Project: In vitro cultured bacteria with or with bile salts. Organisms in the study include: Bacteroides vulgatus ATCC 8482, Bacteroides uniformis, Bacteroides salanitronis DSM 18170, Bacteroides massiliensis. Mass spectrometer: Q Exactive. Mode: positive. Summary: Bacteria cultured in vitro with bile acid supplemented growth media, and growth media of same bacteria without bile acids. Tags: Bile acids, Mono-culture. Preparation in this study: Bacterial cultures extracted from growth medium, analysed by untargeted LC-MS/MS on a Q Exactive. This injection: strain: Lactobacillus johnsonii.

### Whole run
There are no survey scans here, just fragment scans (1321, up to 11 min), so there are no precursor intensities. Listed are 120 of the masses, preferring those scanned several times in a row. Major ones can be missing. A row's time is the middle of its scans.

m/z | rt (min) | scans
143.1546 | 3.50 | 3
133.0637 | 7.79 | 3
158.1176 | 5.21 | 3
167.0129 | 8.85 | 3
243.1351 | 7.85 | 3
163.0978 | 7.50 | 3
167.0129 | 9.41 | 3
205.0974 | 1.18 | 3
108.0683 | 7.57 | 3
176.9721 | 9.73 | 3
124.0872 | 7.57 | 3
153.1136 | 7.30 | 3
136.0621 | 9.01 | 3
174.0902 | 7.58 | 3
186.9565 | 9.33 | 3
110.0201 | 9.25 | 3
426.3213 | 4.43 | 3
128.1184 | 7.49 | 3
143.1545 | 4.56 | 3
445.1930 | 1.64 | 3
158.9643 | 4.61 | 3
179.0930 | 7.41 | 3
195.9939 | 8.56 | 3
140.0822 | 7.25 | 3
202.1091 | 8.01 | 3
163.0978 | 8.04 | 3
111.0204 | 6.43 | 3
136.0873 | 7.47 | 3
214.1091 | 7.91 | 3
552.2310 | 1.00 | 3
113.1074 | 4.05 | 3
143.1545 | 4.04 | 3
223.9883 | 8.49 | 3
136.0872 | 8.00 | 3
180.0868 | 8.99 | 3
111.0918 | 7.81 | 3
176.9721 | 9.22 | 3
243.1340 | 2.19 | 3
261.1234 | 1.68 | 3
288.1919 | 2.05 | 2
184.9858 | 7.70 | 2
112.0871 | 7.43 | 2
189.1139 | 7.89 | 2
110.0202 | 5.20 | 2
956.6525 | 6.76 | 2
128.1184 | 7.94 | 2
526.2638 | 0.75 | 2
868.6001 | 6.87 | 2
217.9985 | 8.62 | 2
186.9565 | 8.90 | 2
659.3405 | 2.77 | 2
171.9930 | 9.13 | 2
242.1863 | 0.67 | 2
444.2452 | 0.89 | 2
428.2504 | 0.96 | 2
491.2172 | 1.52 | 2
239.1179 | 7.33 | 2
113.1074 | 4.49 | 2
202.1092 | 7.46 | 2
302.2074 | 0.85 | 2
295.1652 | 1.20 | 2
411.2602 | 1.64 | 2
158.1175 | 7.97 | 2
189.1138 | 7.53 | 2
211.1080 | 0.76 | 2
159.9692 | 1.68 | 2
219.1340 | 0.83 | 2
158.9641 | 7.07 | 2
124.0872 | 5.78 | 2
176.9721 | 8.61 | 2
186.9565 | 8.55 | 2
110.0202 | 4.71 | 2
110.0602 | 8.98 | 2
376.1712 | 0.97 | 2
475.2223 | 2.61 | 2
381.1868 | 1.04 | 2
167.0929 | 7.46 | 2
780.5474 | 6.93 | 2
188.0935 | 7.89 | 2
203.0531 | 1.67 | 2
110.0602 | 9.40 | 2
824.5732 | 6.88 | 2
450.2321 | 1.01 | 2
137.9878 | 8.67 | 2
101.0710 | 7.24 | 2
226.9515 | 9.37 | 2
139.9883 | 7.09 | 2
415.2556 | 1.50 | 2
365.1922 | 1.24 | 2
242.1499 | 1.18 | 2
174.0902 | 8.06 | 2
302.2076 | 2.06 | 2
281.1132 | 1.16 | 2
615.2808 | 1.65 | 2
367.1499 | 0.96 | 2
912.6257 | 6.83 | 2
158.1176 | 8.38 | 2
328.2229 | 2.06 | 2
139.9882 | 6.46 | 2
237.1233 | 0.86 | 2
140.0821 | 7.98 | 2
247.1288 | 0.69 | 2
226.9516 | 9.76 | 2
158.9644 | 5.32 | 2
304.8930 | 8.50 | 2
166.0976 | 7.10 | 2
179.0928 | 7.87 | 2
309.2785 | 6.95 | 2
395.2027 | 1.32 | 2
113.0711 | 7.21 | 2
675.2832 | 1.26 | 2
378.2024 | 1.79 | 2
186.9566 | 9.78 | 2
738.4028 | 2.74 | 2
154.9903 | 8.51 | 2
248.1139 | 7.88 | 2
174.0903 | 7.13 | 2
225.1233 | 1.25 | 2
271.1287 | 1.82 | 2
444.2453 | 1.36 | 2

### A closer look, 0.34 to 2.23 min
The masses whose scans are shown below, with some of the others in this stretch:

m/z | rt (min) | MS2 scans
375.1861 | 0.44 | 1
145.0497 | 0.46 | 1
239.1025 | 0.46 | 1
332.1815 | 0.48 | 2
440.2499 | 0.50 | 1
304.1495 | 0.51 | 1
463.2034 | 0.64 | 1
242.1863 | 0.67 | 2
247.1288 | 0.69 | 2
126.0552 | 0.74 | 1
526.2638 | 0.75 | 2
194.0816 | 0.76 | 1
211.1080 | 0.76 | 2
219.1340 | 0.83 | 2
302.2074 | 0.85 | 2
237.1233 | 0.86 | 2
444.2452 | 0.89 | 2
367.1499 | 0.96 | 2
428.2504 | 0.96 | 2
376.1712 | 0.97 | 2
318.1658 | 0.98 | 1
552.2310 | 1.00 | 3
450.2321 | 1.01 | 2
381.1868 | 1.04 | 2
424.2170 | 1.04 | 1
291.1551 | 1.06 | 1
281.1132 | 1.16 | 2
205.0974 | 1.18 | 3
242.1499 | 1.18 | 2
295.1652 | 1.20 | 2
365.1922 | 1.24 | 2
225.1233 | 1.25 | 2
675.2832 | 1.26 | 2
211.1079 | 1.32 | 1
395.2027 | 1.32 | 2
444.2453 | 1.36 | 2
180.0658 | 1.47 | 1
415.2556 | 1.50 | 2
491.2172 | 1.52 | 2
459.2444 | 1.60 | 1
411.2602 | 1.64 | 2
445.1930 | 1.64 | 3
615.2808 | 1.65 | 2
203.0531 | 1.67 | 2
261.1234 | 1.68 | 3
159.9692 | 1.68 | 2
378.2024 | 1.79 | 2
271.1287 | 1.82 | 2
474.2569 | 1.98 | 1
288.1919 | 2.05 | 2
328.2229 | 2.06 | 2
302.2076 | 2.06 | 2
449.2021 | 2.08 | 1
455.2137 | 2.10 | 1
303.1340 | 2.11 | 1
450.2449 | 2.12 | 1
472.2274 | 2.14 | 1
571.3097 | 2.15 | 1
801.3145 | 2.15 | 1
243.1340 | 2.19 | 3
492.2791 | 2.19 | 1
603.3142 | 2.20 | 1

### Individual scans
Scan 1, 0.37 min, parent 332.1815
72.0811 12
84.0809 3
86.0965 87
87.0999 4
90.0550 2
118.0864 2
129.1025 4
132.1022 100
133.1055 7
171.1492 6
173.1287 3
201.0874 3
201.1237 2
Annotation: Likely formula C14H25N3O6 ([M+H]+, ion C14H26N3O6+). (p = 0.95).
Peak formulas, by exact mass:
- 72.0811 C4H10N+
- 86.0965 C5H12N+
- 132.1022 C6H14NO2+
- 171.1492 C9H19N2O+ (C5H7NO5 lost)
Chance of each structure for C14H25N3O6 [M+H]+:
- Glu-Ala-Ile, CCC(C)C(NC(=O)C(C)NC(=O)C(N)CCC(=O)O)C(=O)O 0.06
- Ala-Glu-Ile, CCC(C)C(NC(=O)C(CCC(=O)O)NC(=O)C(C)N)C(=O)O 0.05
- something else 0.89

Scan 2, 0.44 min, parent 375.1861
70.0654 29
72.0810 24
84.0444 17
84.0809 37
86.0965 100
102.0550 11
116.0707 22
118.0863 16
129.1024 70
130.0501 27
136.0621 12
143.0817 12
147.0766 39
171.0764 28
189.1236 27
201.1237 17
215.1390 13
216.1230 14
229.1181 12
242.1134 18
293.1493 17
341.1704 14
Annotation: Likely formula C15H26N4O7 ([M+H]+, ion C15H27N4O7+). (p = 0.90).
Peak formulas, by exact mass:
- 70.0654 C4H8N+
- 72.0810 C4H10N+
- 84.0444 C4H6NO+
- 84.0809 C5H10N+
- 86.0965 C5H12N+
- 102.0550 C4H8NO2+
- 116.0707 C5H10NO2+
- 118.0863 C5H12NO2+
- 129.1024 C6H13N2O+
- 130.0501 C5H8NO3+
- 143.0817 C6H11N2O2+
- 147.0766 C5H11N2O3+
- 171.0764 C7H11N2O3+
- 189.1236 C8H17N2O3+ (C7H10N2O4 lost)
- 201.1237 C9H17N2O3+ (C6H10N2O4 lost)
- 215.1390 C10H19N2O3+ (C5H8N2O4 lost)
- 216.1230 C10H18NO4+ (C5H9N3O3 lost)
- 229.1181 C10H17N2O4+ (C5H10N2O3 lost)
- 242.1134 C10H16N3O4+ (C5H11NO3 lost)

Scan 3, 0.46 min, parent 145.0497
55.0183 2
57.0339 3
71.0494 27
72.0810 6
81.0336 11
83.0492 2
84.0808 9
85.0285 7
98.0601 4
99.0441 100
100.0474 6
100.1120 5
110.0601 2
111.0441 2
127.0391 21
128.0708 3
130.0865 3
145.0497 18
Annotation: Composition C6H9O4+; not identified further. (p = 1.00).
Peak formulas, by exact mass:
- 71.0494 C4H7O+ (C2H2O3 lost)
- 81.0336 C5H5O+ (CH2O2 + H2O lost)
- 85.0285 C4H5O2+ (C2H4O2 lost)
- 99.0441 C5H7O2+ (CH2O2 lost)
- 127.0391 C6H7O3+ (H2O lost)
- 145.0497 C6H9O4+ (precursor)

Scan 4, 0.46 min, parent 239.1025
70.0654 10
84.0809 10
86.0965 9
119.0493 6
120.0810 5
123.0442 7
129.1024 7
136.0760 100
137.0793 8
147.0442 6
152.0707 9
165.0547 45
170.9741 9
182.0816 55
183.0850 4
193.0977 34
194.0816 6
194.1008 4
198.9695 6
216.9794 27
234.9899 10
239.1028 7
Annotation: [M+H]+ of C11H14N2O4. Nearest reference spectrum Gly-Tyr, NCC(=O)NC(Cc1ccc(O)cc1)C(=O)O; the fit is partial, so an isomer is as likely.
Peak formulas, by exact mass:
- 70.0654 C4H8N+ (C7H7NO4 lost)
- 84.0809 C5H10N+ (C6H5NO4 lost)
- 86.0965 C5H12N+ (C6H3NO4 lost)
- 119.0493 C8H7O+ (C3H8N2O3 lost)
- 120.0810 C8H10N+ (C3H5NO4 lost)
- 123.0442 C7H7O2+ (C4H8N2O2 lost)
- 136.0760 C8H10NO+ (C3H5NO3 lost)
- 147.0442 C9H7O2+ (C2H8N2O2 lost)
- 165.0547 C9H9O3+ (C2H6N2O lost)
- 182.0816 C9H12NO3+ (C2H3NO lost)
- 193.0977 C10H13N2O2+ (CH2O2 lost)
- 194.0816 C10H12NO3+ (CH3NO lost)
- 239.1028 C11H15N2O4+ (precursor)

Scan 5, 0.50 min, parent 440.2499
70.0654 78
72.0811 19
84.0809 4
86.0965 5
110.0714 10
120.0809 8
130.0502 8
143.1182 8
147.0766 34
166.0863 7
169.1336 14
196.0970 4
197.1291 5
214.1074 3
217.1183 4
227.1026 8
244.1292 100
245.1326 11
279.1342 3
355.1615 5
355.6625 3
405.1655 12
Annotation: Likely formula C20H33N5O6 ([M+H]+, ion C20H34N5O6+). (p = 0.96).
Peak formulas, by exact mass:
- 70.0654 C4H8N+
- 72.0811 C4H10N+
- 84.0809 C5H10N+
- 86.0965 C5H12N+
- 110.0714 C5H8N3+
- 120.0809 C8H10N+
- 130.0502 C5H8NO3+
- 143.1182 C7H15N2O+
- 147.0766 C5H11N2O3+
- 166.0863 C9H12NO2+
- 169.1336 C9H17N2O+
- 197.1291 C10H17N2O2+
- 217.1183 C9H17N2O4+
- 227.1026 C10H15N2O4+
- 244.1292 C10H18N3O4+ (C10H16N2O2 lost)
- 355.1615 C15H23N4O6+ (C5H11N lost)
Chance of each structure for C20H33N5O6 [M+H]+:
- CC(C)C(NC(=O)C1CCCN1)C(=O)N1CCCC1C(=O)NC(CCC(N)=O)C(=O)O (in silico) 0.22
- something else 0.78

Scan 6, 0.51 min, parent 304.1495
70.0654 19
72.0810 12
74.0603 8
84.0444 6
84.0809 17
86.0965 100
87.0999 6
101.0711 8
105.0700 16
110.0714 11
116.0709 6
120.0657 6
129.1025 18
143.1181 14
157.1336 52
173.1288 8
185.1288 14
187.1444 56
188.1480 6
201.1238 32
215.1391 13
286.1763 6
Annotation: Likely formula C12H21N3O6 ([M+H]+, ion C12H22N3O6+). (p = 0.96).
Peak formulas, by exact mass:
- 70.0654 C4H8N+
- 72.0810 C4H10N+
- 74.0603 C3H8NO+
- 84.0444 C4H6NO+
- 84.0809 C5H10N+
- 86.0965 C5H12N+
- 101.0711 C4H9N2O+
- 105.0700 C8H9+ (C4H13N3O6 lost)
- 110.0714 C5H8N3+ (C7H14O6 lost)
- 116.0709 C5H10NO2+ (C7H12N2O4 lost)
- 120.0657 C4H10NO3+ (C8H12N2O3 lost)
- 129.1025 C6H13N2O+ (C6H9NO5 lost)
- 143.1181 C7H15N2O+ (C5H7NO5 lost)
- 157.1336 C8H17N2O+ (C4H5NO5 lost)
- 173.1288 C8H17N2O2+ (C4H5NO4 lost)
- 185.1288 C9H17N2O2+ (C3H5NO4 lost)
- 187.1444 C9H19N2O2+ (C3H3NO4 lost)
- 201.1238 C9H17N2O3+ (C3H5NO3 lost)
- 215.1391 C10H19N2O3+ (C2H3NO3 lost)

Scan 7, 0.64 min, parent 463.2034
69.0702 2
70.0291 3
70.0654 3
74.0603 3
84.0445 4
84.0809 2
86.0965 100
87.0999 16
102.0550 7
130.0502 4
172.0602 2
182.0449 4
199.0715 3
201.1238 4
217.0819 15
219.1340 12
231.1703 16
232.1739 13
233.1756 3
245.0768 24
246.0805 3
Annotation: Composition C18H31N4O10+; not identified further. (p = 1.00). Likely class: Polypeptides.
Peak formulas, by exact mass:
- 84.0445 C4H6NO+
- 86.0965 C5H12N+
- 102.0550 C4H8NO2+
- 201.1238 C9H17N2O3+
- 217.0819 C8H13N2O5+
- 219.1340 C9H19N2O4+
- 231.1703 C11H23N2O3+
- 245.0768 C9H13N2O6+

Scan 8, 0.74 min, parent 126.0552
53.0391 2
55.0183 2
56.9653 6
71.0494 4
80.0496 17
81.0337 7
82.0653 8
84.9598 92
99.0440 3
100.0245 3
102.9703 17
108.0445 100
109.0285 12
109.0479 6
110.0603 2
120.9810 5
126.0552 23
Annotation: Likely formula C6H7NO2 ([M+H]+, ion C6H8NO2+). (p = 0.95).
Peak formulas, by exact mass:
- 80.0496 C5H6N+ (CH2O2 lost)
- 81.0337 C5H5O+ (CH3NO lost)
- 82.0653 C5H8N+ (CO2 lost)
- 108.0445 C6H6NO+ (H2O lost)
- 109.0285 C6H5O2+ (NH3 lost)
- 126.0552 C6H8NO2+ (precursor)
Chance of each structure for C6H7NO2 [M+H]+:
- 4-aminobenzene-1,3-diol, Nc1ccc(O)cc1O 0.15
- 4-Aminocatechol, Nc1ccc(O)c(O)c1 0.12
- 3-aminobenzene-1,2-diol, Nc1cccc(O)c1O 0.07
- 2-aminobenzene-1,3-diol, Nc1c(O)cccc1O 0.05
- aminohydroquinone, Nc1cc(O)ccc1O 0.04
- something else 0.57

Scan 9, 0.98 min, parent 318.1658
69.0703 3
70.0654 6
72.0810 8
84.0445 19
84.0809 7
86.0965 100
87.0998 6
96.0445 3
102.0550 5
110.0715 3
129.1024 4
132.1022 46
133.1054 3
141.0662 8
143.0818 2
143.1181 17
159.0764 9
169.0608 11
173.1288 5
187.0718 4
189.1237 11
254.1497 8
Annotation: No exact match. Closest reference: Gly-Ile, CCC(C)C(NC(=O)CN)C(=O)O ([M+H]+ 189.1234), shifted by +129.0426 (+C5H7NO3). 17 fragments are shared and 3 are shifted. Formula C13H23N3O6, [M+H]+. The link is tentative.
Peak formulas, by exact mass:
- 69.0703 C5H9+
- 70.0654 C4H8N+
- 72.0810 C4H10N+
- 84.0445 C4H6NO+
- 84.0809 C5H10N+
- 86.0965 C5H12N+
- 102.0550 C4H8NO2+
- 110.0715 C5H8N3+
- 129.1024 C6H13N2O+ (C7H11NO5 lost)
- 132.1022 C6H14NO2+ (C7H10N2O4 lost)
- 143.1181 C7H15N2O+ (C6H9NO5 lost)
- 189.1237 C8H17N2O3+ (C5H7NO3 lost)

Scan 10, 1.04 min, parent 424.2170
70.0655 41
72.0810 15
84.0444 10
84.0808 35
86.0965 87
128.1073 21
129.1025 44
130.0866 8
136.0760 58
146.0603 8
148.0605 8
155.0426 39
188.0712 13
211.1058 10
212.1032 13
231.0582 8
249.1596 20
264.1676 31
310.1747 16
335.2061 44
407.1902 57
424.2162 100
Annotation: Likely formula C17H31N5O6 ([M+Na]+, ion C17H31N5NaO6+). This ion alone may not settle the call. (p = 0.92).
Peak formulas, by exact mass:
- 70.0655 C4H8N+
- 72.0810 C4H10N+
- 84.0444 C4H6NO+
- 84.0808 C5H10N+
- 86.0965 C5H12N+
- 128.1073 C7H14NO+
- 129.1025 C6H13N2O+
- 130.0866 C6H12NO2+
- 136.0760 C8H10NO+
- 146.0603 C9H8NO+
- 148.0605 C5H10NO4+
- 155.0426 C4H8N2NaO3+
- 188.0712 C11H10NO2+
- 211.1058 C8H16N2NaO3+
- 212.1032 C9H14N3O3+
- 231.0582 C6H12N2NaO6+ (C11H19N3 lost)
- 249.1596 C14H21N2O2+ (C3H10N3NaO4 lost)
- 310.1747 C13H25N3NaO4+ (C4H6N2O2 lost)
- 335.2061 C15H28N4NaO3+ (C2H3NO3 lost)
- 407.1902 C17H28N4NaO6+ (NH3 lost)
- 424.2162 C17H31N5NaO6+ (precursor)

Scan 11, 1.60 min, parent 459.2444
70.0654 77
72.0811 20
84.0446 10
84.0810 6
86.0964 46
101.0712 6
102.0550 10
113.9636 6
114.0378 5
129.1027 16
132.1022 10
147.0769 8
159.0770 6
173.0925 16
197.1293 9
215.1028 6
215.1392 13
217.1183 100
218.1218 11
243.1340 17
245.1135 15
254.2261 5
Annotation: Likely formula C20H34N4O8 ([M+H]+, ion C20H35N4O8+). (p = 0.93). Likely class: Polypeptides.
Peak formulas, by exact mass:
- 70.0654 C4H8N+
- 72.0811 C4H10N+
- 84.0446 C4H6NO+
- 84.0810 C5H10N+
- 86.0964 C5H12N+
- 101.0712 C4H9N2O+
- 102.0550 C4H8NO2+
- 129.1027 C6H13N2O+
- 132.1022 C6H14NO2+
- 147.0769 C5H11N2O3+
- 159.0770 C6H11N2O3+
- 173.0925 C7H13N2O3+
- 197.1293 C10H17N2O2+
- 215.1028 C9H15N2O4+
- 215.1392 C10H19N2O3+
- 217.1183 C9H17N2O4+
- 243.1340 C11H19N2O4+
- 245.1135 C10H17N2O5+
Chance of each structure for C20H34N4O8 [M+H]+:
- CCC(C)C(NC(=O)C(N)CCC(=O)O)C(=O)N1CCCC1C(=O)NC(C(=O)O)C(C)O (in silico) 0.16
- something else 0.84

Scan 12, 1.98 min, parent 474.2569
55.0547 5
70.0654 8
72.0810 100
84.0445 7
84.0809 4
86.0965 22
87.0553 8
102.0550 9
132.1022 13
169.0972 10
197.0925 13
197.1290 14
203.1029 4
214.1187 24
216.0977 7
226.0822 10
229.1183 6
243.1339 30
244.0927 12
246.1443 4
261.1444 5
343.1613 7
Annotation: Likely formula C20H35N5O8 ([M+H]+, ion C20H36N5O8+). (p = 0.98).
Peak formulas, by exact mass:
- 55.0547 C4H7+
- 70.0654 C4H8N+
- 72.0810 C4H10N+
- 84.0445 C4H6NO+
- 84.0809 C5H10N+
- 86.0965 C5H12N+
- 87.0553 C3H7N2O+
- 102.0550 C4H8NO2+
- 132.1022 C6H14NO2+
- 169.0972 C8H13N2O2+
- 197.0925 C9H13N2O3+
- 197.1290 C10H17N2O2+
- 203.1029 C8H15N2O4+
- 214.1187 C9H16N3O3+
- 216.0977 C8H14N3O4+
- 226.0822 C9H12N3O4+
- 229.1183 C10H17N2O4+
- 243.1339 C11H19N2O4+
- 244.0927 C9H14N3O5+
- 261.1444 C11H21N2O5+
- 343.1613 C14H23N4O6+ (C6H13NO2 lost)

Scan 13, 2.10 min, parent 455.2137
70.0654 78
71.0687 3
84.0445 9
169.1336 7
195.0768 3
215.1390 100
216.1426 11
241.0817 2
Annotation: Composition C20H31N4O8+; not identified further. (p = 0.96).
Peak formulas, by exact mass:
- 70.0654 C4H8N+
- 84.0445 C4H6NO+
- 169.1336 C9H17N2O+
- 215.1390 C10H19N2O3+

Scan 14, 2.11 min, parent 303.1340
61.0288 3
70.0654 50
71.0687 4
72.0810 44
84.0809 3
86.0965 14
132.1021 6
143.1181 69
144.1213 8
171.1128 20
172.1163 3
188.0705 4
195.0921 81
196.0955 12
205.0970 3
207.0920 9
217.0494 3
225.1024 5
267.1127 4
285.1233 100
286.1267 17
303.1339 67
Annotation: Tentatively Aspergillspin B, OCC(O)C(O)CC(O)c1nccc2c1[nH]c1ccccc12 (C16H18N2O4, [M+H]+). (p = 0.53).
Peak formulas, by exact mass:
- 70.0654 C4H8N+
- 72.0810 C4H10N+
- 86.0965 C5H12N+
- 132.1021 C6H14NO2+ (C10H5NO2 lost)
- 171.1128 C8H15N2O2+ (C8H4O2 lost)
- 195.0921 C13H11N2+ (C3H8O4 lost)
- 207.0920 C14H11N2+
- 225.1024 C14H13N2O+ (C2H6O3 lost)
- 285.1233 C16H17N2O3+ (H2O lost)
- 303.1339 C16H19N2O4+ (precursor)
Chance of each structure for C16H18N2O4 [M+H]+:
- Aspergillspin B, OCC(O)C(O)CC(O)c1nccc2c1[nH]c1ccccc12 0.53
- something else 0.47

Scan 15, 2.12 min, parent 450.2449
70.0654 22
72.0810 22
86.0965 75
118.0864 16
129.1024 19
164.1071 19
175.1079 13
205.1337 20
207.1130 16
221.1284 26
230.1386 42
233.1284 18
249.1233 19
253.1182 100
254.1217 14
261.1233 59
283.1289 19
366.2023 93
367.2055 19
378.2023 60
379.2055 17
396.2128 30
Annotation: Reads as magnesium adduct ion (MgC18H39N4O5Cl+). (p = 0.74)

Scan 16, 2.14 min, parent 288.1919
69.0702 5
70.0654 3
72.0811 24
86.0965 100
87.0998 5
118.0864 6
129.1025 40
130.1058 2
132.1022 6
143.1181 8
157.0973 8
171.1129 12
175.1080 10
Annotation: Tentatively Ile-Gly-Val, CCC(C)C(N)C(=O)NCC(=O)NC(C(=O)O)C(C)C or a related isomer (C13H25N3O4, [M+H]+). (p = 0.56). Likely class: Polypeptides.
Peak formulas, by exact mass:
- 69.0702 C5H9+
- 72.0811 C4H10N+
- 86.0965 C5H12N+
- 118.0864 C5H12NO2+ (C8H14N2O2 lost)
- 129.1025 C6H13N2O+ (C7H13NO3 lost)
- 132.1022 C6H14NO2+ (C7H12N2O2 lost)
- 143.1181 C7H15N2O+ (C6H11NO3 lost)
- 157.0973 C7H13N2O2+ (C6H13NO2 lost)
- 171.1129 C8H15N2O2+ (C5H11NO2 lost)
- 175.1080 C7H15N2O3+ (C6H11NO lost)

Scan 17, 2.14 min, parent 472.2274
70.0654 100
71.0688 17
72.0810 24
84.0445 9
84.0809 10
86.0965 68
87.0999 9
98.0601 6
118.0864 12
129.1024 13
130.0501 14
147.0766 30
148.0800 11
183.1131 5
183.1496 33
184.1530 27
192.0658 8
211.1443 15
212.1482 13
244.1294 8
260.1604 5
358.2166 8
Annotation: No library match. No formula scored well. Small ions: 147.0766 C5H11N2O3+, 130.0501 C5H8NO3+, 129.1024 C6H13N2O+, 118.0864 C5H12NO2+, 98.0601 C5H8NO+, 86.0965 C5H12N+, 84.0809 C5H10N+, 84.0445 C4H6NO+, 72.0810 C4H10N+, 70.0654 C4H8N+.

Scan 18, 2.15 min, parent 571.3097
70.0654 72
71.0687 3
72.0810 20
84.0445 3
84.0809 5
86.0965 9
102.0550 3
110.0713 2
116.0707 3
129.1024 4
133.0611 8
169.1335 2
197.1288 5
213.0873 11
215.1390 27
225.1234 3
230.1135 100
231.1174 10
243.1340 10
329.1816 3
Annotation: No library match. No formula scored well. Small ions: 86.0965 C5H12N+, 72.0810 C4H10N+, 70.0654 C4H8N+.

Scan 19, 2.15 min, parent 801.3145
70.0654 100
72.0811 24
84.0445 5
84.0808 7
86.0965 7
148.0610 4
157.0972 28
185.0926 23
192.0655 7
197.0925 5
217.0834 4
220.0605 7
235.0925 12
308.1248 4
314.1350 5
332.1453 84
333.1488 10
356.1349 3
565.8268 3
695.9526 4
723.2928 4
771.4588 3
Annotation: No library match. No formula scored well. Small ions: 157.0972 C7H13N2O2+, 86.0965 C5H12N+, 84.0808 C5H10N+, 72.0811 C4H10N+, 70.0654 C4H8N+.

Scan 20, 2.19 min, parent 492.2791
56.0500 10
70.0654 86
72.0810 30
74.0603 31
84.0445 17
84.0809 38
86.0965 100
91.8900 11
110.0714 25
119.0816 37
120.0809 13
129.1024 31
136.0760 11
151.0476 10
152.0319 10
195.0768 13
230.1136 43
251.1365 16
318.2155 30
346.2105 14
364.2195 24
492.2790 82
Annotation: Likely formula C22H39N5O6 ([M+Na]+, ion C22H39N5NaO6+). (p = 0.88).
Peak formulas, by exact mass:
- 56.0500 C3H6N+
- 70.0654 C4H8N+
- 72.0810 C4H10N+
- 74.0603 C3H8NO+
- 84.0445 C4H6NO+
- 84.0809 C5H10N+
- 86.0965 C5H12N+
- 110.0714 C5H8N3+
- 119.0816 C4H11N2O2+
- 120.0809 C8H10N+
- 129.1024 C6H13N2O+
- 136.0760 C8H10NO+
- 151.0476 C5H8N2NaO2+
- 152.0319 C5H7NNaO3+
- 195.0768 C9H11N2O3+
- 230.1136 C9H16N3O4+
- 251.1365 C11H20N2NaO3+
- 318.2155 C16H29N3NaO2+ (C6H10N2O4 lost)
- 346.2105 C17H29N3NaO3+ (C5H10N2O3 lost)
- 364.2195 C14H30N5O6+ (C8H9Na lost)
- 492.2790 C22H39N5NaO6+ (precursor)

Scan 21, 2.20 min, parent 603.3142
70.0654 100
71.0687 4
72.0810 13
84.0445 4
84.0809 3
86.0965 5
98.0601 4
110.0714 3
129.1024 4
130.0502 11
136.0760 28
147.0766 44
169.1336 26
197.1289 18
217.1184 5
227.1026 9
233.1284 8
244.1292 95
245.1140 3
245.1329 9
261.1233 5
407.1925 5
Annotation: Likely CC(C)C(N)C(=O)N1CCCC1C(=O)NC(Cc1ccc(O)cc1)C(=O)N1CCCC1C(=O)NC(CCC(N)=O)C(=O)O or a close isomer (C29H42N6O8, [M+H]+). (p = 0.78).
Peak formulas, by exact mass:
- 70.0654 C4H8N+
- 72.0810 C4H10N+
- 84.0445 C4H6NO+
- 86.0965 C5H12N+
- 98.0601 C5H8NO+
- 130.0502 C5H8NO3+
- 136.0760 C8H10NO+
- 147.0766 C5H11N2O3+
- 169.1336 C9H17N2O+
- 197.1289 C10H17N2O2+
- 217.1184 C9H17N2O4+
- 227.1026 C10H15N2O4+
- 233.1284 C13H17N2O2+
- 244.1292 C10H18N3O4+
- 261.1233 C14H17N2O3+
- 407.1925 C19H27N4O6+ (C10H16N2O2 lost)

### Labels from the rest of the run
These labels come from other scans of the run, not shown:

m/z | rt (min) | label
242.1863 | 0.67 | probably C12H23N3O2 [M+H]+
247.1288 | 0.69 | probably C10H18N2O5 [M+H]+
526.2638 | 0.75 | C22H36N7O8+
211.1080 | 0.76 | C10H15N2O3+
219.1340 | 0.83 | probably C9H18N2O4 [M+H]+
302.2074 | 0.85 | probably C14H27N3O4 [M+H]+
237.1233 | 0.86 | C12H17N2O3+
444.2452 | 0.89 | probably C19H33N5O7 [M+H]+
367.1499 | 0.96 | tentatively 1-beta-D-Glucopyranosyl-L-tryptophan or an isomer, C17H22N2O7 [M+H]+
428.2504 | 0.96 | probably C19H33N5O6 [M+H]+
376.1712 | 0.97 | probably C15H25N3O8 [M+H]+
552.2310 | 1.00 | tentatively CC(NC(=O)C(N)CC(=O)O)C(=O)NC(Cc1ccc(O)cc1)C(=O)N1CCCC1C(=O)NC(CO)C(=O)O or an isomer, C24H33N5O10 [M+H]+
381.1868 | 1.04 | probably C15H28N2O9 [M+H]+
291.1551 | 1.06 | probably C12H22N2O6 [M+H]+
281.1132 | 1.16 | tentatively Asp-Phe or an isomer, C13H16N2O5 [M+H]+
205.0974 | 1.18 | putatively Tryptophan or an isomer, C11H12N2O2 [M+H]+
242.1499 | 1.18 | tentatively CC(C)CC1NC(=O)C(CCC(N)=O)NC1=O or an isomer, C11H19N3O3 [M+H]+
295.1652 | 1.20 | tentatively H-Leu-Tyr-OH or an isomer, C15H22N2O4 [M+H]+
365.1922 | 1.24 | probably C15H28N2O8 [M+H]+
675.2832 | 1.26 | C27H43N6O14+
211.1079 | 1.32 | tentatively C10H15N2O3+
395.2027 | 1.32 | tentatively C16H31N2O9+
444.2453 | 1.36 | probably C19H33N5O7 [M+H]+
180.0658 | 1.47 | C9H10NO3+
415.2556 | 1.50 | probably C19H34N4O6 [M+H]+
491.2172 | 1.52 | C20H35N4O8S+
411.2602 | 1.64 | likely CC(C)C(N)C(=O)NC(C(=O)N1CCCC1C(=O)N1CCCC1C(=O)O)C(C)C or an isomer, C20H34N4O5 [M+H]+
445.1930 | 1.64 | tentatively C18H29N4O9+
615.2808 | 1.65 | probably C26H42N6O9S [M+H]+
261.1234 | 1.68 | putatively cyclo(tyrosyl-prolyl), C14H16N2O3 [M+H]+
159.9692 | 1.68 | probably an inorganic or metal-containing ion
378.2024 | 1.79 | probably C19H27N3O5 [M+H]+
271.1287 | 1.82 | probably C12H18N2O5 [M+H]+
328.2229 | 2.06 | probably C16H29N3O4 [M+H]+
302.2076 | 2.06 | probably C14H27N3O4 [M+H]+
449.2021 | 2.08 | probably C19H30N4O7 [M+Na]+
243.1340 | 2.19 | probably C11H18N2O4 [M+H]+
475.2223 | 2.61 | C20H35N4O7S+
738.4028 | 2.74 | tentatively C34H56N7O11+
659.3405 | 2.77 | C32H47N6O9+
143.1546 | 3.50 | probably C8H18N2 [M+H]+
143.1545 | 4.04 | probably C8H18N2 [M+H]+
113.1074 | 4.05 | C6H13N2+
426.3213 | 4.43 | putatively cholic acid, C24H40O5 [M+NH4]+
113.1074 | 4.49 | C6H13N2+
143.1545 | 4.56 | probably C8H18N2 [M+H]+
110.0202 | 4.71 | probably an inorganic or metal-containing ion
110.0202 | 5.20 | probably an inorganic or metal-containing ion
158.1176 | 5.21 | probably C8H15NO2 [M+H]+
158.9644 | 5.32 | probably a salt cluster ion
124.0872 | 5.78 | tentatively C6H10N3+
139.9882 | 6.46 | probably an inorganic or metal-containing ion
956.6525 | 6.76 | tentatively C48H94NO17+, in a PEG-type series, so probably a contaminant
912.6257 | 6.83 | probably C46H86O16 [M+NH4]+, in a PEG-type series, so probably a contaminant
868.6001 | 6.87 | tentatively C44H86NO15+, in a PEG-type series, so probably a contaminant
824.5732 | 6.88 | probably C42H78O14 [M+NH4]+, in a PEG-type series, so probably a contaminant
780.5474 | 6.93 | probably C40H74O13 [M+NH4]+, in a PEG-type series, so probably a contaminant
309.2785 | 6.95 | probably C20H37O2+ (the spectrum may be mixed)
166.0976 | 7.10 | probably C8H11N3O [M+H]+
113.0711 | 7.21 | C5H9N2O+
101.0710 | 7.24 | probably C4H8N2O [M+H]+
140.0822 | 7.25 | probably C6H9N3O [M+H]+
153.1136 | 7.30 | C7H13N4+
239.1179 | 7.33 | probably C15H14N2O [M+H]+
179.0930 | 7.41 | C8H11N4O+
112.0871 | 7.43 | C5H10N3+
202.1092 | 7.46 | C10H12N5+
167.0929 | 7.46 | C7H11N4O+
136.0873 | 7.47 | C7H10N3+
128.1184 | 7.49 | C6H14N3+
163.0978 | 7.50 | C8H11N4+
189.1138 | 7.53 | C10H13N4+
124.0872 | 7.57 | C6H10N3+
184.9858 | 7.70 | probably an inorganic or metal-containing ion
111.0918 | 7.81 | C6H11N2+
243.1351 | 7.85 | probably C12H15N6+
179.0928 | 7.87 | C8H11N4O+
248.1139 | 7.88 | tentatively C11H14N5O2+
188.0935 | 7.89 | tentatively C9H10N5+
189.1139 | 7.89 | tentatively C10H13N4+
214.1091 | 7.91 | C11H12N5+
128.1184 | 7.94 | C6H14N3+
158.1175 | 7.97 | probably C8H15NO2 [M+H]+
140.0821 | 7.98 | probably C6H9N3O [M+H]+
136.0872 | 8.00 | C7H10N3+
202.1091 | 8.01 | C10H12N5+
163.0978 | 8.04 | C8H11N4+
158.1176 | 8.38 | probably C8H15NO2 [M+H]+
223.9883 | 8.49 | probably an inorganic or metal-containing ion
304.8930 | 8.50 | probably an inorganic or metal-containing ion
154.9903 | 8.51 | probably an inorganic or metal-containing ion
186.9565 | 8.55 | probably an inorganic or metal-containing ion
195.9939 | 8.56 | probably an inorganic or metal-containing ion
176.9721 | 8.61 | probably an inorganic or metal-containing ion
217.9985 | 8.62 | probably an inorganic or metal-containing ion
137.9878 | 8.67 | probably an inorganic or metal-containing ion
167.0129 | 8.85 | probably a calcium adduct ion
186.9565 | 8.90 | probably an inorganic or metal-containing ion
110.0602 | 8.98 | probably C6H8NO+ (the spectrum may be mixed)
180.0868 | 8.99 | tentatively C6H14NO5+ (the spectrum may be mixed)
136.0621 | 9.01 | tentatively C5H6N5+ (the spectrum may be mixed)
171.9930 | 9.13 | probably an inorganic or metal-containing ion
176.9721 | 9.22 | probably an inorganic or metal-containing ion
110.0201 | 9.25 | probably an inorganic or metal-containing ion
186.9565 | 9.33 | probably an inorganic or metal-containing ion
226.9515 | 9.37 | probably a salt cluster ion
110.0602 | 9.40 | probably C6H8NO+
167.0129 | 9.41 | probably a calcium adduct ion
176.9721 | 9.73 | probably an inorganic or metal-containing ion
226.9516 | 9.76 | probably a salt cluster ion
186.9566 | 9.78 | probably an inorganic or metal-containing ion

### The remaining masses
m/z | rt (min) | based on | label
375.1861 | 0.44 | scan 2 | probably C15H26N4O7 [M+H]+
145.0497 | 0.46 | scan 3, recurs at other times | C6H9O4+ (perhaps background, or a peak's tail)
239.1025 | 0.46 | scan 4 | tentatively Gly-Tyr or an isomer, C11H14N2O4 [M+H]+
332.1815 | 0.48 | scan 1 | probably C14H25N3O6 [M+H]+
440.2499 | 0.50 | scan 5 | probably C20H33N5O6 [M+H]+
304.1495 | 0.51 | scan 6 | probably C12H21N3O6 [M+H]+
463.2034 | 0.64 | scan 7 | C18H31N4O10+
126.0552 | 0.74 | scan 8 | probably C6H7NO2 [M+H]+
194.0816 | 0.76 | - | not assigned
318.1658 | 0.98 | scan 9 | probably C13H23N3O6 [M+H]+
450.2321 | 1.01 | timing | probably [M+Na]+ of the molecule that gives 428.2504 (C19H33N5O6)
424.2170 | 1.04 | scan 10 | probably C17H31N5O6 [M+Na]+
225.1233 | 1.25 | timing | probably [M+H-NH3]+ of the molecule that gives 242.1499 (tentatively CC(C)CC1NC(=O)C(CCC(N)=O)NC1=O or an isomer)
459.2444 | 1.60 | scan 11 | probably C20H34N4O8 [M+H]+
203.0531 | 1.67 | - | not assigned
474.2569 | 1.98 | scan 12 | probably C20H35N5O8 [M+H]+
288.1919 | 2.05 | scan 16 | tentatively Ile-Gly-Val or an isomer, C13H25N3O4 [M+H]+
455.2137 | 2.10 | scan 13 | C20H31N4O8+
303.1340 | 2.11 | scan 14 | tentatively Aspergillspin B, C16H18N2O4 [M+H]+
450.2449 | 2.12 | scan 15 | probably a magnesium adduct ion
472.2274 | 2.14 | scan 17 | not assigned
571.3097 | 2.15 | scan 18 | not assigned
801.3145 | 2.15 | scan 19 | not assigned
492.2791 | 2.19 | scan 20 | probably C22H39N5O6 [M+Na]+
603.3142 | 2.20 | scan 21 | likely CC(C)C(N)C(=O)N1CCCC1C(=O)NC(Cc1ccc(O)cc1)C(=O)N1CCCC1C(=O)NC(CCC(N)=O)C(=O)O or an isomer, C29H42N6O8 [M+H]+
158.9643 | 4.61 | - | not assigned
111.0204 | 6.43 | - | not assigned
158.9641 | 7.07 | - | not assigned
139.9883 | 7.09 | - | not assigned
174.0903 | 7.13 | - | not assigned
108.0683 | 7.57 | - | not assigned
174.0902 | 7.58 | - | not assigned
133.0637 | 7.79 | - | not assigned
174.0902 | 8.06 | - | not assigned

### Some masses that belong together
- At 0.96 min, 2 masses probably come from one molecule, C19H33N5O6: 428.2504 [M+H]+ and 450.2321 [M+Na]+.
- At 1.18 min, 2 masses probably come from one molecule, tentatively CC(C)CC1NC(=O)C(CCC(N)=O)NC1=O or an isomer (C11H19N3O3): 242.1499 [M+H]+ and 225.1233 [M+H-NH3]+.